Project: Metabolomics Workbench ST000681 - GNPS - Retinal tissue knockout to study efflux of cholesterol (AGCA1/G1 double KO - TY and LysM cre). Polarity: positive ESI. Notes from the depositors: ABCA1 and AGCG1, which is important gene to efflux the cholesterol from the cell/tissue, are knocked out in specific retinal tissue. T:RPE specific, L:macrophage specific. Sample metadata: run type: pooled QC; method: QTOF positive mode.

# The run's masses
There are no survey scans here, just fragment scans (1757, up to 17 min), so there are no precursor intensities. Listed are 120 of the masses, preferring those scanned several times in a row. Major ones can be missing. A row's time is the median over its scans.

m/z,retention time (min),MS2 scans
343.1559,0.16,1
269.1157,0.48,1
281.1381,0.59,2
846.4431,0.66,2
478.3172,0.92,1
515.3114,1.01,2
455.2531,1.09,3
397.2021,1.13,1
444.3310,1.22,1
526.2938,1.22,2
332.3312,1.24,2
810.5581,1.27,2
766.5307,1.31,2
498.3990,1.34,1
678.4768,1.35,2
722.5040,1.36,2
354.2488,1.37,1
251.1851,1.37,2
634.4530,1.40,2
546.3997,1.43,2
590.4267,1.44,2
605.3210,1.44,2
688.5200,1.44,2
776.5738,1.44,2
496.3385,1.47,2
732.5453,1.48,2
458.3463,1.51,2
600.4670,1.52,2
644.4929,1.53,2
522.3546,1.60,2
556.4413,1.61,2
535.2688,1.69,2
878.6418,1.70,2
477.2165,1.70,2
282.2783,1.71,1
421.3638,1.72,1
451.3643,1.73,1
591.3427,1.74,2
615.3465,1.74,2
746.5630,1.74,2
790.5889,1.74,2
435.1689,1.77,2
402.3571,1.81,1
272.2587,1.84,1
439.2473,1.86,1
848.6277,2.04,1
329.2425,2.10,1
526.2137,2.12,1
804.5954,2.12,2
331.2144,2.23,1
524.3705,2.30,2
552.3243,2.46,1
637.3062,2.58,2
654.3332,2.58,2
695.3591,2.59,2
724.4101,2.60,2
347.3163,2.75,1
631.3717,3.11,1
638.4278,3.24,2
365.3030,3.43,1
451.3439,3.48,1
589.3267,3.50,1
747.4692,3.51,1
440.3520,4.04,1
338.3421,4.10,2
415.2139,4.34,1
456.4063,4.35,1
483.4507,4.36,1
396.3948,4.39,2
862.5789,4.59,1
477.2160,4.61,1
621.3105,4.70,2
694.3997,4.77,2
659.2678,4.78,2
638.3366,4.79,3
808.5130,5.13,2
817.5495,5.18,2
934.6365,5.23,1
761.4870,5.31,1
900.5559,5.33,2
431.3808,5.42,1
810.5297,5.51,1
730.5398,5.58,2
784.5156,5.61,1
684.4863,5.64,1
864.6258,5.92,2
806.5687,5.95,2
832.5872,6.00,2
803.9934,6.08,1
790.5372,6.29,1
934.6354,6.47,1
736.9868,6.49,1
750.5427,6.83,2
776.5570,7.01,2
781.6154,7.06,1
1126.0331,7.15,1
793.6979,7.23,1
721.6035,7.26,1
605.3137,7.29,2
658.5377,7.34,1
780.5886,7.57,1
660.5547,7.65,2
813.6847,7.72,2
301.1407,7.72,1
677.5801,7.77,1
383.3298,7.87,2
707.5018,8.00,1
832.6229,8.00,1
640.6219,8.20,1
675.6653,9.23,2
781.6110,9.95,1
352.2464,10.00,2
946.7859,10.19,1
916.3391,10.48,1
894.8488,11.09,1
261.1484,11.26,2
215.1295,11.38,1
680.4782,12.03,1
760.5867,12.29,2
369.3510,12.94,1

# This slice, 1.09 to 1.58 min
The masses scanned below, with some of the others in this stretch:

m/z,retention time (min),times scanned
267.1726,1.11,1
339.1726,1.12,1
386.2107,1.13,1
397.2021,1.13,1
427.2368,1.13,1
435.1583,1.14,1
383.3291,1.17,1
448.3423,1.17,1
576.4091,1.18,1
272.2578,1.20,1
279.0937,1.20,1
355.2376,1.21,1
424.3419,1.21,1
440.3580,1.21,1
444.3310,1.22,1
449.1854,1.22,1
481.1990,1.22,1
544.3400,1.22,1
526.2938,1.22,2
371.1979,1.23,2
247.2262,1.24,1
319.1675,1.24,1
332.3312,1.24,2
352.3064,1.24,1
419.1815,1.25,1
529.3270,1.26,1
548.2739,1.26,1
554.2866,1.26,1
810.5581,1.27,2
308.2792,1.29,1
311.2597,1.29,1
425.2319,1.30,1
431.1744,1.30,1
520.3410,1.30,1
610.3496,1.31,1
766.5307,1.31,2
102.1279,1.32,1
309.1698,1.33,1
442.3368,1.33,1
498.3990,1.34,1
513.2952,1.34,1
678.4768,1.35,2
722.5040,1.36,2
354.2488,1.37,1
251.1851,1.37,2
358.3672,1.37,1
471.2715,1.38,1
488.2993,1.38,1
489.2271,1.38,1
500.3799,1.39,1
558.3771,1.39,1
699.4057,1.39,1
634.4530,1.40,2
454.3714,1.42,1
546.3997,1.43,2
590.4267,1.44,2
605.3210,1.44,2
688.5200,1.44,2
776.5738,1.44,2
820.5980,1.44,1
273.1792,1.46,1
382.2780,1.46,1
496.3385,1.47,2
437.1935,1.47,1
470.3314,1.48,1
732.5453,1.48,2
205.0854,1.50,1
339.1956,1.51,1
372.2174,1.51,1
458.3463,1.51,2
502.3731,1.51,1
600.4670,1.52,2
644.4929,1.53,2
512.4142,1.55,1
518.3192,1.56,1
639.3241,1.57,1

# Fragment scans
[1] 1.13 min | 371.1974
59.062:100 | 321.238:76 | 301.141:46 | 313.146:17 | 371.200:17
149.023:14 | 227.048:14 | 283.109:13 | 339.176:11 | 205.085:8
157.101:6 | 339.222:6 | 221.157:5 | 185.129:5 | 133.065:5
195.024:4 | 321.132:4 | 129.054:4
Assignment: Ion formula probably C21H27N2O4+. Another ion of the same compound would help confirm this. Much of the strong signal is not assigned to this ion.

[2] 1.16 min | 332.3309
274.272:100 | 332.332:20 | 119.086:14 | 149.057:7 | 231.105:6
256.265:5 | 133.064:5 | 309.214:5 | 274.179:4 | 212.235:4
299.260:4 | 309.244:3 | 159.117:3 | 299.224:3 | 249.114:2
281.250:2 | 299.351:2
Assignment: Ion formula probably C23H42N+. This scan alone may not settle the call. Much of the strong signal is not assigned to this ion.

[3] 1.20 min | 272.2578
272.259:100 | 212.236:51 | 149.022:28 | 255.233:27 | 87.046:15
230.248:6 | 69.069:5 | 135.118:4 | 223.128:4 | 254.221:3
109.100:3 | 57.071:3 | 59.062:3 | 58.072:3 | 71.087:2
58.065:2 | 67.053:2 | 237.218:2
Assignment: Composition C16H34NO2+; not identified further. This scan alone may not settle the call. Confidence 0.95.
Peaks:
  m/z 69.069 C5H9+
  m/z 212.236 C14H30N+ (C2H4O2 lost)
  m/z 230.248 C14H32NO+ (C2H2O lost)
  m/z 255.233 C16H31O2+ (NH3 lost)
  m/z 272.259 C16H34NO2+ (precursor)

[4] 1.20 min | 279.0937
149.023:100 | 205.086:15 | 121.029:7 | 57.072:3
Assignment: Ion formula probably C18H16OP+. This spectrum alone may not be enough to confirm it. Much of the strong signal is not assigned to this ion.

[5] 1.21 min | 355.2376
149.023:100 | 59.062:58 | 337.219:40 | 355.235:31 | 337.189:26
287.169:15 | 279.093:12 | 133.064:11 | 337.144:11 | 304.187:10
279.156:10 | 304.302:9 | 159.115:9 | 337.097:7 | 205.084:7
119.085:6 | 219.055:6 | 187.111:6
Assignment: By mass alone: 119.085 C9H11+. Formula: undetermined. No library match.

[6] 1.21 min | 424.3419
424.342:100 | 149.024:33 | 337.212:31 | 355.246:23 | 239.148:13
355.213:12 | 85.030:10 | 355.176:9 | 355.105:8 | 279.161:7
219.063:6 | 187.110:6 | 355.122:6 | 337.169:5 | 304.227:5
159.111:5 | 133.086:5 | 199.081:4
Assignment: By mass alone: 133.086 C6H13O3+. Formula: undetermined. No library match.

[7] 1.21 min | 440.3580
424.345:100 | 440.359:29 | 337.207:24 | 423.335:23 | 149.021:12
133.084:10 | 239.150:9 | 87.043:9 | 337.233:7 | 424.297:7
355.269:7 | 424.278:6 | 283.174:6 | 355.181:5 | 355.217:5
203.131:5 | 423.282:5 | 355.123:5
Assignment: Ion formula probably C22H50NO7+. Much of the strong signal is not assigned to this ion.

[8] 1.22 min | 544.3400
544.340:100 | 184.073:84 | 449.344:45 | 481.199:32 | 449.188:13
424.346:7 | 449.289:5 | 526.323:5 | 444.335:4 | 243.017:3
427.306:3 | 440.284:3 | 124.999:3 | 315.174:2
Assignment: Probably LPC 20:4, C28H50NO7P, as [M+H]+.

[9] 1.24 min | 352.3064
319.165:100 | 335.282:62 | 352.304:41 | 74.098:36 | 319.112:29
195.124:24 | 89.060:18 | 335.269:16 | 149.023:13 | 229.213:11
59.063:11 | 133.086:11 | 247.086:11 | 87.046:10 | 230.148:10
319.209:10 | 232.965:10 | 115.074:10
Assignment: Ion formula probably C18H42NO5+. This spectrum alone may not be enough to confirm it.

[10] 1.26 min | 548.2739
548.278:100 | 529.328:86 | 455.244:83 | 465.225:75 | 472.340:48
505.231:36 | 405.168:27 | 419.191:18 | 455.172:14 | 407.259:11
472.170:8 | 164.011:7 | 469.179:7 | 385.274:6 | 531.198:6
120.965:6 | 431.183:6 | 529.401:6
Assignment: Ion formula probably C27H44NNaO7P+. Another ion of the same compound would help confirm this.

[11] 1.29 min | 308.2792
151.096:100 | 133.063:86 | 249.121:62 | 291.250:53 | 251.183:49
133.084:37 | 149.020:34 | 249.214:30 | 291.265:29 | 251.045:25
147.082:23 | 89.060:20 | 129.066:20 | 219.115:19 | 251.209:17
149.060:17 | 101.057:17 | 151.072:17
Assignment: Ion formula probably C16H38NO4+. Much of the strong signal is not assigned to this ion.

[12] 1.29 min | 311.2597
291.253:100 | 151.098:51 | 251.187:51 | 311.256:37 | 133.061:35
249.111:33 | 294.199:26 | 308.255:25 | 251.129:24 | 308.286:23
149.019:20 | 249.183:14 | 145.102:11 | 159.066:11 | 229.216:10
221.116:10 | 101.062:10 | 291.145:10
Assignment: Neutral losses: HF to 291.253. Formula: undetermined. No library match.

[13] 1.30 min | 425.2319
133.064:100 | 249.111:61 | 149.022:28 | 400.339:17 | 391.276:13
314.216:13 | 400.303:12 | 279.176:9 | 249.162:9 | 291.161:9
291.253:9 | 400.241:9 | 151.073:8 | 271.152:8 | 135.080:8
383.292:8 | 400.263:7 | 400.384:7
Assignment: Ion formula probably C26H33O5+. Confidence 0.57.
Peaks:
  m/z 133.064 C9H9O+
  m/z 135.080 C9H11O+
  m/z 249.111 C14H17O4+ (C12H16O lost)
  m/z 249.162 C19H21+ (C7H12O5 lost)
  m/z 279.176 C20H23O+ (C6H10O4 lost)

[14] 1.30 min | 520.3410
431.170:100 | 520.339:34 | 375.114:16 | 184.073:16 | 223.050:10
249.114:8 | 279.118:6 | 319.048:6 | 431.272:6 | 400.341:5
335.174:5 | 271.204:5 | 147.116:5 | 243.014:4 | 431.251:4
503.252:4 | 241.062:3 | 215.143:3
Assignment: Ion formula probably C26H51NO7P+. This scan alone may not settle the call. Much of the strong signal is not assigned to this ion.

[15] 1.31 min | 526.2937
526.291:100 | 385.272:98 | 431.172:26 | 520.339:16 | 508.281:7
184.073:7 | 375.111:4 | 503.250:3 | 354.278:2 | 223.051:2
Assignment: Composition C27H45NO7P+; not identified further.

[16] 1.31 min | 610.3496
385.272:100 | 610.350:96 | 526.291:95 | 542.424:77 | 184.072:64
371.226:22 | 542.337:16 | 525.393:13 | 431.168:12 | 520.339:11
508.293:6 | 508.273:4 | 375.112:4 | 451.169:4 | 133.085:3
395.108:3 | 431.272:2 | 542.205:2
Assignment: Fragments are those of a phosphatidylcholine. Mass fits PC 24:6, C32H52NO8P, as [M+H]+.
Peaks:
  m/z 431.168 C19H30NO8P+•
  m/z 526.291 C27H45NO7P+ (C5H8O lost)
  m/z 610.350 C32H53NO8P+ (precursor)

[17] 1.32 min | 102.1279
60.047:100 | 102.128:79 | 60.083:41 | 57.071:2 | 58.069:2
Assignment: Ion formula probably C6H16N+. Much of the strong signal is not assigned to this ion.

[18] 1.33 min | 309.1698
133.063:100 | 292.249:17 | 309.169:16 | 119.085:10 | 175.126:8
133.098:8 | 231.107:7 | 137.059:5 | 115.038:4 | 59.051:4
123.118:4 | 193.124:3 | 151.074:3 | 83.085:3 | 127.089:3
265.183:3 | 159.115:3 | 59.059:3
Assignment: Ion formula probably C17H25O5+. This scan alone may not settle the call. Much of the strong signal is not assigned to this ion.

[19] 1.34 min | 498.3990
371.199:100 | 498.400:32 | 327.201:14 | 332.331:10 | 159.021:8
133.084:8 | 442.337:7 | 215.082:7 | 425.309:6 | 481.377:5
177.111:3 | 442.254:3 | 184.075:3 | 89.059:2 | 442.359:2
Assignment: Ion formula probably C25H56NO8+. This spectrum alone may not be enough to confirm it. Much of the strong signal is not assigned to this ion.

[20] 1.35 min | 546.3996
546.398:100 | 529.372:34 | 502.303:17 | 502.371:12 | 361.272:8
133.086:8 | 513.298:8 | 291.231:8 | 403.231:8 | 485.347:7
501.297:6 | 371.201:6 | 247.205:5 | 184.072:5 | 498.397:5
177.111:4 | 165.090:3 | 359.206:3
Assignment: Neutral losses: NH3 to 529.372, CH4S to 498.397. Formula: undetermined. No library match.

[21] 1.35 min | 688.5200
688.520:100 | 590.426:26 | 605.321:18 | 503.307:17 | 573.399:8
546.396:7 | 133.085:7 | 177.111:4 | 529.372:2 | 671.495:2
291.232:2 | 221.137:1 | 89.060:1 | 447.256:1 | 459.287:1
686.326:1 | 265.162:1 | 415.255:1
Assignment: Ion formula probably C34H74NO12+. Confidence 0.71. Class: Organooxygen compounds. This scan alone may not settle the call.
Peaks:
  m/z 89.060 C4H9O2+
  m/z 133.085 C6H13O3+
  m/z 177.111 C8H17O4+
  m/z 221.137 C10H21O5+
  m/z 291.232 C19H31O2+
  m/z 503.307 C22H47O12+ (C12H27N lost)
  m/z 590.426 C31H60NO9+
  m/z 671.495 C34H71O12+ (NH3 lost)
  m/z 688.520 C34H74NO12+ (precursor)

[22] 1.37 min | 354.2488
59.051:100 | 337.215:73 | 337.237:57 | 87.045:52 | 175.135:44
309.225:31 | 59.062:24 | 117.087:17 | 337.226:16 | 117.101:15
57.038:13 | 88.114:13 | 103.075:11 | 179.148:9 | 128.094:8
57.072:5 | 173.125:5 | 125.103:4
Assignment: By mass alone: 117.101 C5H13N2O+, 87.045 C4H7O2+. Formula: undetermined. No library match.

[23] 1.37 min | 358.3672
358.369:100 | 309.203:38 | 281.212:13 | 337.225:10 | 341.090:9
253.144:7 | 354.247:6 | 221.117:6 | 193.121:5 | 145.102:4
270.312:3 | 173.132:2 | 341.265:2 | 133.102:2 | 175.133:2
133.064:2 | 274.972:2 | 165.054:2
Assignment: By mass alone: 145.102 C11H13+, 133.102 C10H13+. Formula: undetermined. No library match.

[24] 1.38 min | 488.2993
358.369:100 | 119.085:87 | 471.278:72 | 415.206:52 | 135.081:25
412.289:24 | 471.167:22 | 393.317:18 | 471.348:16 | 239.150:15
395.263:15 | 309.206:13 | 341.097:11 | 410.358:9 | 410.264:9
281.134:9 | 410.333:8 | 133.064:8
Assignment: By mass alone: 135.081 C9H11O+, 119.085 C9H11+. Formula: undetermined. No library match.

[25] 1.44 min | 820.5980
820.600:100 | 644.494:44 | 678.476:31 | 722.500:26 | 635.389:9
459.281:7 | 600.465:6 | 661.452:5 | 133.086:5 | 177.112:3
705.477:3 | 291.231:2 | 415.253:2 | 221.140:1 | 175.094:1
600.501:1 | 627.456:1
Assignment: Ion formula probably C40H86NO15+. This spectrum alone may not be enough to confirm it.

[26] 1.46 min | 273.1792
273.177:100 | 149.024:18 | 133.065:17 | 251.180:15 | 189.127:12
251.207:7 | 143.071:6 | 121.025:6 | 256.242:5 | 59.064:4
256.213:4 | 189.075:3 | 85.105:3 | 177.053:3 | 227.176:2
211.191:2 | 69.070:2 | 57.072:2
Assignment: By mass alone: 69.070 C5H9+. Formula: undetermined. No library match.

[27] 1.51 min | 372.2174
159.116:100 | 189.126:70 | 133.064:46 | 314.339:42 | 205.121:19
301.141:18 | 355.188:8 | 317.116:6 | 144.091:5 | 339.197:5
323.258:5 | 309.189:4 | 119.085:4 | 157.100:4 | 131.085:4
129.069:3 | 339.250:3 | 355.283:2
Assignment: Likely formula C22H26O4 ([M+NH4]+, ion C22H30NO4+). Confidence 0.96.
Peaks:
  m/z 133.064 C9H9O+
  m/z 159.116 C12H15+
  m/z 189.126 C13H17O+ (C9H13NO3 lost)
  m/z 355.188 C22H27O4+ (NH3 lost)

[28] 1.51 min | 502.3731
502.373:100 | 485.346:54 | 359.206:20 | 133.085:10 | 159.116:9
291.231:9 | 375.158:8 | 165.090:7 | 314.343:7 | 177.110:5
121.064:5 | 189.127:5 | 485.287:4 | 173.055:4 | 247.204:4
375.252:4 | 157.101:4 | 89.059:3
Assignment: Likely formula C27H48O7 ([M+NH4]+, ion C27H52NO7+). Confidence 0.86. Class: Benzene and substituted derivatives.
Candidates for C27H48O7 [M+NH4]+, with the chance of each:
  CCCCCCC(C)(C)c1ccc(OCCOCCOCCOCCOCCOCCO)cc1 (0.13)
  CCCCCCCCCc1ccc(OCCOCCOCCOCCOCCOCCO)cc1 (0.12)
  other (0.75)
Peaks:
  m/z 121.064 C8H9O+
  m/z 157.101 C12H13+
  m/z 159.116 C12H15+
  m/z 165.090 C10H13O2+
  m/z 189.127 C13H17O+
  m/z 247.204 C17H27O+
  m/z 314.343 C20H44NO+ (C7H8O6 lost)
  m/z 359.206 C18H31O7+ (C9H21N lost)
  m/z 485.346 C27H49O7+ (NH3 lost)
  m/z 502.373 C27H52NO7+ (precursor)

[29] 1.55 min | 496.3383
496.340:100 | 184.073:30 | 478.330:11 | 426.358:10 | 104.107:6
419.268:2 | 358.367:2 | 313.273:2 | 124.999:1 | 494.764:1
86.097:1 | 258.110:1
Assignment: Fragments are those of a lysophosphatidylcholine. Mass fits LPC 16:0, C24H50NO7P, as [M+H]+.
Peaks:
  m/z 104.107 C5H14NO+
  m/z 124.999 C2H6O4P+
  m/z 184.073 C5H15NO4P+
  m/z 313.273 C19H37O3+ (C5H14NO4P lost)
  m/z 358.367 C22H48NO2+ (C2H3O5P lost)
  m/z 478.330 C24H49NO6P+ (H2O lost)
  m/z 496.340 C24H51NO7P+ (precursor)

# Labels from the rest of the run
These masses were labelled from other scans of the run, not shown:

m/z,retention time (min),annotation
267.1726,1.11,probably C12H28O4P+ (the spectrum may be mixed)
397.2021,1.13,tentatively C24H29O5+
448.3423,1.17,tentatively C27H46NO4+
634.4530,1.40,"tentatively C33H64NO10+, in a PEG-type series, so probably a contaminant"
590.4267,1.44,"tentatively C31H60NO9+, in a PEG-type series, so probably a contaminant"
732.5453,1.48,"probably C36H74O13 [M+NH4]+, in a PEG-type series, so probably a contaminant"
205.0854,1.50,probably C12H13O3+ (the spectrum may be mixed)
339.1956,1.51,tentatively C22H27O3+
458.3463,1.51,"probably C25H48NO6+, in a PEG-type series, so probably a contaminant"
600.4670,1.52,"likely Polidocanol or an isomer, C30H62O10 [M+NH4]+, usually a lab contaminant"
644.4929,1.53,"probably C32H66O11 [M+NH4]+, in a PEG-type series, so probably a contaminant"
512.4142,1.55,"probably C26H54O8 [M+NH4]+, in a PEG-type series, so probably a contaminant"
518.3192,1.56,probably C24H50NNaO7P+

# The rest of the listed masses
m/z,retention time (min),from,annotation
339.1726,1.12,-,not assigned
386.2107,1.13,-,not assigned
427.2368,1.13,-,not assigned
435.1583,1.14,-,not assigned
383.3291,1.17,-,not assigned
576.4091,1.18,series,"likely an ethoxylated polymer, in a series with steps of C2H4O"
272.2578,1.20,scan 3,probably C16H34NO2+
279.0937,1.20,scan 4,tentatively C18H16OP+ (the spectrum may be mixed)
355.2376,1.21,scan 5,not assigned
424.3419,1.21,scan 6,not assigned
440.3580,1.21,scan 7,tentatively C22H50NO7+ (the spectrum may be mixed)
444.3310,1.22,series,"likely an ethoxylated polymer, in a series with steps of C2H4O"
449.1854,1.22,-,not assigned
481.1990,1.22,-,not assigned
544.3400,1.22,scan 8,"likely LPC 20:4, C28H50NO7P [M+H]+"
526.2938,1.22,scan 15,probably C27H45NO7P+
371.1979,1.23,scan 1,tentatively C21H27N2O4+ (the spectrum may be mixed)
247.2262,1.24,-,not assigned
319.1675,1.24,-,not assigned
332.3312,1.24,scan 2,tentatively C23H42N+ (the spectrum may be mixed)
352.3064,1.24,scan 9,tentatively C18H42NO5+
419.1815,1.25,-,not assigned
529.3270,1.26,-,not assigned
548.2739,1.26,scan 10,tentatively C27H44NNaO7P+
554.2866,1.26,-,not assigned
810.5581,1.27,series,"likely an ethoxylated polymer, in a series with steps of C2H4O"
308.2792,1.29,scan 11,tentatively C16H38NO4+ (the spectrum may be mixed)
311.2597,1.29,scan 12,not assigned
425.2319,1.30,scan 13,tentatively C26H33O5+
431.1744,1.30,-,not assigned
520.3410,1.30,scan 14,tentatively C26H51NO7P+ (the spectrum may be mixed)
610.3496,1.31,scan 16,"PC 24:6, C32H52NO8P [M+H]+"
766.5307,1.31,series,"likely an ethoxylated polymer, in a series with steps of C2H4O"
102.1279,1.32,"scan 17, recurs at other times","tentatively C6H16N+ (the spectrum may be mixed) (perhaps background, or a peak's tail)"
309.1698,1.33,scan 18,tentatively C17H25O5+ (the spectrum may be mixed)
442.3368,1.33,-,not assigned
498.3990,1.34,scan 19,tentatively C25H56NO8+ (the spectrum may be mixed)
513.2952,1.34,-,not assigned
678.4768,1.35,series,"likely an ethoxylated polymer, in a series with steps of C2H4O"
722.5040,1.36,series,"likely an ethoxylated polymer, in a series with steps of C2H4O"
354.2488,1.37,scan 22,not assigned
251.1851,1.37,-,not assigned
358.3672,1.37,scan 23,not assigned
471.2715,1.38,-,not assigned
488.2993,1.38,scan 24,not assigned
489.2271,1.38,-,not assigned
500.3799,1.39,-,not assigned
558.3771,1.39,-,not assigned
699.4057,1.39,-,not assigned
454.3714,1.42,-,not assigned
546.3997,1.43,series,"likely an ethoxylated polymer, in a series with steps of C2H4O"
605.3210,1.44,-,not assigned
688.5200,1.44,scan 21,"tentatively C34H74NO12+, in a PEG-type series, so probably a contaminant"
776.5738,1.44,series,"likely an ethoxylated polymer, in a series with steps of C2H4O"
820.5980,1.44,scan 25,"tentatively C40H86NO15+, in a PEG-type series, so probably a contaminant"
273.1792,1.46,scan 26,not assigned
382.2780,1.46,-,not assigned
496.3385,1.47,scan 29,"LPC 16:0, C24H50NO7P [M+H]+"
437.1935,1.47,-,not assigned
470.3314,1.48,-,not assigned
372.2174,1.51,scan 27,probably C22H26O4 [M+NH4]+
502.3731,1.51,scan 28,"probably C27H48O7 [M+NH4]+, in a PEG-type series, so probably a contaminant"
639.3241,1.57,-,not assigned